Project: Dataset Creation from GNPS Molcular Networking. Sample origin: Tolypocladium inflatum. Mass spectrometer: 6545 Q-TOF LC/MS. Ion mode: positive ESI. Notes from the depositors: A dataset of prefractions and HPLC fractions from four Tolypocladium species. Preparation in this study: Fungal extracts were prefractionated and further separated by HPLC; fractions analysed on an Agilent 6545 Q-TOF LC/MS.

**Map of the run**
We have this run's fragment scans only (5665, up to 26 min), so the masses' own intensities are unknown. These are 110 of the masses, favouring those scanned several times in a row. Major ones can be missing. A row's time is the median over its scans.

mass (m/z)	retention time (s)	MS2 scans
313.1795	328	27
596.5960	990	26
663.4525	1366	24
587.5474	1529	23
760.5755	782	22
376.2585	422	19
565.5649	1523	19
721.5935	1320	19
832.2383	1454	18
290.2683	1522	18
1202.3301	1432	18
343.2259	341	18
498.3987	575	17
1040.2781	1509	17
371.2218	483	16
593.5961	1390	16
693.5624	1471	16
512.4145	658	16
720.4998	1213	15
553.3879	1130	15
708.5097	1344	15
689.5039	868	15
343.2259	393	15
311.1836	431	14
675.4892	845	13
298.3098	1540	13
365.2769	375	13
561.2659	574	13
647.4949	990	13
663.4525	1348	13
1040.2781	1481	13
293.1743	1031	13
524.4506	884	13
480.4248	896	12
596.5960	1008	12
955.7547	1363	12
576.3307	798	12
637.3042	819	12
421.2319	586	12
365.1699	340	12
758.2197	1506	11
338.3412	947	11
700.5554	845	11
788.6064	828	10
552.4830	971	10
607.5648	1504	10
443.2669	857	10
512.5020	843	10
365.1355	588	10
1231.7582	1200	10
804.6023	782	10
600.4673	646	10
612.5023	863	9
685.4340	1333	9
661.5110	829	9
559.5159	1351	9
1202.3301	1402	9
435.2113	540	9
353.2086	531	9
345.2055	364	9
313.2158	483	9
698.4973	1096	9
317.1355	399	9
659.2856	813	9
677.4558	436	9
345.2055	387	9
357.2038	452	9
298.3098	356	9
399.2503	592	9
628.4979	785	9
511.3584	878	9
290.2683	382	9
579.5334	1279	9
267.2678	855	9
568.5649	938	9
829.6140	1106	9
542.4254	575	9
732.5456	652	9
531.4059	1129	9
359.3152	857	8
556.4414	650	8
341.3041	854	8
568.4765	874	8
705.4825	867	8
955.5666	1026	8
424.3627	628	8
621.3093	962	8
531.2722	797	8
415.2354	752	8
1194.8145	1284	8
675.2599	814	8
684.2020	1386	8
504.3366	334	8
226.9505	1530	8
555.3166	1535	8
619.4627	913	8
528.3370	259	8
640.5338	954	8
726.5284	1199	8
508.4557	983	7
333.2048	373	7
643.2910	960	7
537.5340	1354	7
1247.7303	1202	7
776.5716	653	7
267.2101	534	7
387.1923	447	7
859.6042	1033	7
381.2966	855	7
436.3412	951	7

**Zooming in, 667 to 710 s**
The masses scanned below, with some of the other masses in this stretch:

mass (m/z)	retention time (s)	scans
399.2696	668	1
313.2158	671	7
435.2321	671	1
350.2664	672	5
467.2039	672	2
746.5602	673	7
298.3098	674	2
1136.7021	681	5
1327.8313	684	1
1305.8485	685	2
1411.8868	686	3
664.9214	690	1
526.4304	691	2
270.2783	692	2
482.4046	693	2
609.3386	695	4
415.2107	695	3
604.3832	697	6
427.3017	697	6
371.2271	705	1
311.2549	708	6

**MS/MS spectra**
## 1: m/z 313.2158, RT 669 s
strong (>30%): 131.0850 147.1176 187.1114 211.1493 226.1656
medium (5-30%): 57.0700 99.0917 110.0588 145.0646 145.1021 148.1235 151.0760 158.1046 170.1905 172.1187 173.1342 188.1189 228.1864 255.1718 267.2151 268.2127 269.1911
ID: The ion is C21H29O2+. Estimated probability 0.97.
Annotated peaks: 57.0700 = C4H9+ | 131.0850 = C10H11+ | 145.0646 = C10H9O+ | 147.1176 = C11H15+ | 151.0760 = C9H11O2+ | 187.1114 = C13H15O+ | 188.1189 = C13H16O+• | 228.1864 = C17H24+• | 269.1911 = C19H25O+ (loss of C2H4O)

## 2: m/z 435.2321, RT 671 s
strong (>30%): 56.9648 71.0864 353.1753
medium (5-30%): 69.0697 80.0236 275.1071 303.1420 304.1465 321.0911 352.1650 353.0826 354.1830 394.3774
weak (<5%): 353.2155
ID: By mass alone: 80.0236 C3H2N3+, 71.0864 C5H11+, 69.0697 C5H9+.

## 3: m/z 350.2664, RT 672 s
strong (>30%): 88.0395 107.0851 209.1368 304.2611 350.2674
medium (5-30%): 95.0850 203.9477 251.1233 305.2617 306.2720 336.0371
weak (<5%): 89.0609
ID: Neutral losses: CH2O2 to 304.2611. By mass alone: 107.0851 C8H11+, 95.0850 C7H11+, 88.0395 C3H6NO2+.

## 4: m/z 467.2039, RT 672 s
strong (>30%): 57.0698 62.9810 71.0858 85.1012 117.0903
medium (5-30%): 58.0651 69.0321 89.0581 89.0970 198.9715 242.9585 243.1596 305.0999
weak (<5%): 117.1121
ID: By mass alone: 85.1012 C6H13+, 71.0858 C5H11+, 58.0651 C3H8N+, 57.0698 C4H9+.

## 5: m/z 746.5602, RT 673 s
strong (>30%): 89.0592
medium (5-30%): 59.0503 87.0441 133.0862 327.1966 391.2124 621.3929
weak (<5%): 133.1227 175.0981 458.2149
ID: Likely formula C37H76O13 ([M+NH4]+, ion C37H80NO13+). Estimated probability 0.86. Class: Organooxygen compounds.
Possible structures for C37H76O13 [M+NH4]+ (probability): CCCCCCCCCCCCCOCCOCCOCCOCCOCCOCCOCCOCCOCCOCCOCCOCCO 0.46 | CC(C)CCCCCCCCCCOCCOCCOCCOCCOCCOCCOCCOCCOCCOCCOCCOCCO 0.04 | something else 0.50
Annotated peaks: 87.0441 = C4H7O2+ | 89.0592 = C4H9O2+ | 133.0862 = C6H13O3+ | 327.1966 = C21H27O3+ | 391.2124 = C22H31O6+

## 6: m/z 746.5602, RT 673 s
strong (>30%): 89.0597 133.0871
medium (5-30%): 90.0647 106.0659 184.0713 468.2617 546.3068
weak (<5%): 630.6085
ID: Ion formula probably C37H80NO13+. This scan alone may not settle the call. Estimated probability 0.73.
Possible structures for C37H76O13 [M+NH4]+ (probability): CCCCCCCCCCCCCOCCOCCOCCOCCOCCOCCOCCOCCOCCOCCOCCOCCO 0.16 | CC(C)CCCCCCCCCCOCCOCCOCCOCCOCCOCCOCCOCCOCCOCCOCCOCCO 0.03 | something else 0.81
Annotated peaks: 89.0597 = C4H9O2+

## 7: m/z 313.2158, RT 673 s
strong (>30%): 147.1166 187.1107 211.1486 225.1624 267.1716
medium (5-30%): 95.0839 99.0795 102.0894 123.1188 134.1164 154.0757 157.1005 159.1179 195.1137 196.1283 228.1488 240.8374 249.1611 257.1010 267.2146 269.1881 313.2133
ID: The ion is C21H29O2+. Estimated probability 0.96.
Possible structures for C21H30O3 [M+H-H2O]+ (probability): 11alpha,12alpha-Epoxy-5beta-pregnane-3,20-dione, CC(=O)C1CCC2C3CCC4CC(=O)CCC4(C)C3C3OC3C12C 0.10 | something else 0.90
Annotated peaks: 99.0795 = C6H11O+ | 147.1166 = C11H15+ | 157.1005 = C12H13+ | 187.1107 = C13H15O+ | 211.1486 = C16H19+ | 225.1624 = C17H21+ (loss of C4H8O2) | 269.1881 = C19H25O+ (loss of C2H4O) | 313.2133 = C21H29O2+ (precursor)

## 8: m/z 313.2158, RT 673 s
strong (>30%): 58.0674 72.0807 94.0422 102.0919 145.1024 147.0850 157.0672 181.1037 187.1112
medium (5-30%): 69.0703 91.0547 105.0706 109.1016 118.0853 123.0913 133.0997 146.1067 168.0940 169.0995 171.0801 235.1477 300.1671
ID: Ion formula probably C21H29O2+. Some main peaks are unassigned, so the spectrum may be mixed.

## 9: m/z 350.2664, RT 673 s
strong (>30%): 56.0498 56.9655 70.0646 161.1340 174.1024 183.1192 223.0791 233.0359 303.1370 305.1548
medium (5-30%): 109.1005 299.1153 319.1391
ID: By mass alone: 109.1005 C8H13+, 70.0646 C4H8N+, 56.0498 C3H6N+. Often a marker: 70.0646 (proline immonium); isomers are possible.

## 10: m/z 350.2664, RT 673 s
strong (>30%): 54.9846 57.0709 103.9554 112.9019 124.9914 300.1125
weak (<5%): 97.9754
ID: Ion formula probably C19H37NNaO3+. Another ion of the same compound would help confirm this. Some main peaks are unassigned, so the spectrum may be mixed.

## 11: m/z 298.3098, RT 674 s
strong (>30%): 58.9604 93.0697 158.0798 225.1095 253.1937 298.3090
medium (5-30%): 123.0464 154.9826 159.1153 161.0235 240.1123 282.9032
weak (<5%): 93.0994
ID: Ion formula probably C19H40NO+. Some main peaks are unassigned, so the spectrum may be mixed.

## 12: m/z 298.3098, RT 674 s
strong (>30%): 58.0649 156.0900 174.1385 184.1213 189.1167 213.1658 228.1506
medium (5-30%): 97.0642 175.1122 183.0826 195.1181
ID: The ion is C19H40NO+. Some main peaks are unassigned, so the spectrum may be mixed.

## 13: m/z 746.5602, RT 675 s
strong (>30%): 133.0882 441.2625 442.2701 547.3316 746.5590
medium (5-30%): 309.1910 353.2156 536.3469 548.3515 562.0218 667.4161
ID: Ion formula probably C37H80NO13+. This scan alone may not settle the call.

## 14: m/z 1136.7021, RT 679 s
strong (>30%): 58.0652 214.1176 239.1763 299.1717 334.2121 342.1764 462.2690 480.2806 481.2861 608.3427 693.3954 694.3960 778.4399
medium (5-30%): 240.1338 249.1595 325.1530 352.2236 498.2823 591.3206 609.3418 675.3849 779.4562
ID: By mass alone: 58.0652 C3H8N+.

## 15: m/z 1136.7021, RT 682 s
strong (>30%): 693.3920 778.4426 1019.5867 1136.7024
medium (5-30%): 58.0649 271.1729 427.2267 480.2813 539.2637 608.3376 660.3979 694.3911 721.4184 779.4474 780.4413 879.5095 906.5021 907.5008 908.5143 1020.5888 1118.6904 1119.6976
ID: Neutral losses: H2O to 1118.6904. By mass alone: 58.0649 C3H8N+.

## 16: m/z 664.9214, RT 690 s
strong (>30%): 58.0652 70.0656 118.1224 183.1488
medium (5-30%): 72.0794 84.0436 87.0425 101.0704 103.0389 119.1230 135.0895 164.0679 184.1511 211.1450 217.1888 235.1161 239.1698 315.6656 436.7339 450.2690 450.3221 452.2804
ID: By mass alone: 118.1224 C6H16NO+, 103.0389 C4H7O3+, 101.0704 C4H9N2O+, 84.0436 C4H6NO+, 70.0656 C4H8N+, 58.0652 C3H8N+. Often a marker: 70.0656 (proline immonium); isomers are possible.

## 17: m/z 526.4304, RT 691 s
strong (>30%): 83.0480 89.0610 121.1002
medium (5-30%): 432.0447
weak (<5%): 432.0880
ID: Likely formula C27H56O8 ([M+NH4]+, ion C27H60NO8+). This scan alone may not settle the call. Estimated probability 0.83.
Possible structures for C27H56O8 [M+NH4]+ (probability): CCCCCCCCCCCCCOCCOCCOCCOCCOCCOCCOCCO 0.21 | CCCCCCCCCCCC(C)OCCOCCOCCOCCOCCOCCOCCO (in silico) 0.05 | something else 0.74
Annotated peaks: 83.0480 = C5H7O+ | 121.1002 = C9H13+

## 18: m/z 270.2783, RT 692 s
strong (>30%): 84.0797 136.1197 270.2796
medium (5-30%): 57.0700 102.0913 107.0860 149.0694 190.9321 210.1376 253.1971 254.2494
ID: The ion is C17H36NO+. This scan alone may not settle the call.

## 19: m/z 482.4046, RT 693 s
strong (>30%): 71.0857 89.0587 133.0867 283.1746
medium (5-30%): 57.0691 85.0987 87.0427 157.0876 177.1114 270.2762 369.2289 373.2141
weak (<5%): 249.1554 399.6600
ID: Likely formula C25H52O7 ([M+NH4]+, ion C25H56NO7+). Estimated probability 0.88. Class: Organooxygen compounds.
Possible structures for C25H52O7 [M+NH4]+ (probability): CCCCCCCCCCCCCOCCOCCOCCOCCOCCOCCO 0.28 | CCCCCCCCCCCC(C)OCCOCCOCCOCCOCCOCCO (in silico) 0.06 | something else 0.66
Annotated peaks: 57.0691 = C4H9+ | 71.0857 = C5H11+ | 283.1746 = C12H27O7+

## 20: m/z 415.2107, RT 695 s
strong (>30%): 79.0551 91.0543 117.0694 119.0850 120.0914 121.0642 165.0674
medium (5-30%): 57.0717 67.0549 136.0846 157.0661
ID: The ion is C24H31O6+. Estimated probability 0.99.
Annotated peaks: 67.0549 = C5H7+ | 79.0551 = C6H7+ | 91.0543 = C7H7+ | 117.0694 = C9H9+ | 119.0850 = C9H11+ | 121.0642 = C8H9O+

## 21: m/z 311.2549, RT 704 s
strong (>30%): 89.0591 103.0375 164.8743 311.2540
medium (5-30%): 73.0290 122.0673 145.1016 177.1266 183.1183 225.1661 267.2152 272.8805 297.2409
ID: By mass alone: 89.0591 C4H9O2+, 73.0290 C3H5O2+. Often a marker: 89.0591 (polyethylene glycol unit); isomers are possible.

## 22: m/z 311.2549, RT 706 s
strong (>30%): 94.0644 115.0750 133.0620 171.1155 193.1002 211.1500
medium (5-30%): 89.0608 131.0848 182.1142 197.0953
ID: By mass alone: 94.0644 C6H8N+.

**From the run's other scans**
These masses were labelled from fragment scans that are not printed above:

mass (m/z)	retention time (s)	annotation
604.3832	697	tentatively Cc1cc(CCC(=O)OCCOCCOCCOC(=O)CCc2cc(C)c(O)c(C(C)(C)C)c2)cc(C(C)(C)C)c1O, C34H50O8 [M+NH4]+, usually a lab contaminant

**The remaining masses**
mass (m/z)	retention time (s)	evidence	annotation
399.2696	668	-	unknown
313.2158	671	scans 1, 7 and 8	C21H29O2+
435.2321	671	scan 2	unknown
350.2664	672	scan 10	tentatively C19H37NNaO3+ (the spectrum may be mixed)
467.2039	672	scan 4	unknown
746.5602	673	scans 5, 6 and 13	probably C37H76O13 [M+NH4]+
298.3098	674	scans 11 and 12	tentatively C19H40NO+ (the spectrum may be mixed)
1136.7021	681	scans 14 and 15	unknown
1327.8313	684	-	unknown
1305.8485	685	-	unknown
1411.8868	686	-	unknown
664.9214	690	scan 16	unknown
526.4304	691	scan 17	probably C27H56O8 [M+NH4]+
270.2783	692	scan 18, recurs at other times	probably C17H36NO+ (perhaps background, or a peak's tail)
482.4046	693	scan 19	probably C25H52O7 [M+NH4]+
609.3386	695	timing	probably [M+Na]+ of the molecule that gives 604.3832 (C34H50O8), usually a lab contaminant
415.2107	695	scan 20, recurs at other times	C24H31O6+ (perhaps background, or a peak's tail)
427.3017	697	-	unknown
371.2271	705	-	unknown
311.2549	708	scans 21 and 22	unknown

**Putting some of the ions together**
- At 697 s, 2 masses probably come from one molecule, tentatively Cc1cc(CCC(=O)OCCOCCOCCOC(=O)CCc2cc(C)c(O)c(C(C)(C)C)c2)cc(C(C)(C)C)c1O (C34H50O8), usually a lab contaminant: 604.3832 [M+NH4]+ and 609.3386 [M+Na]+.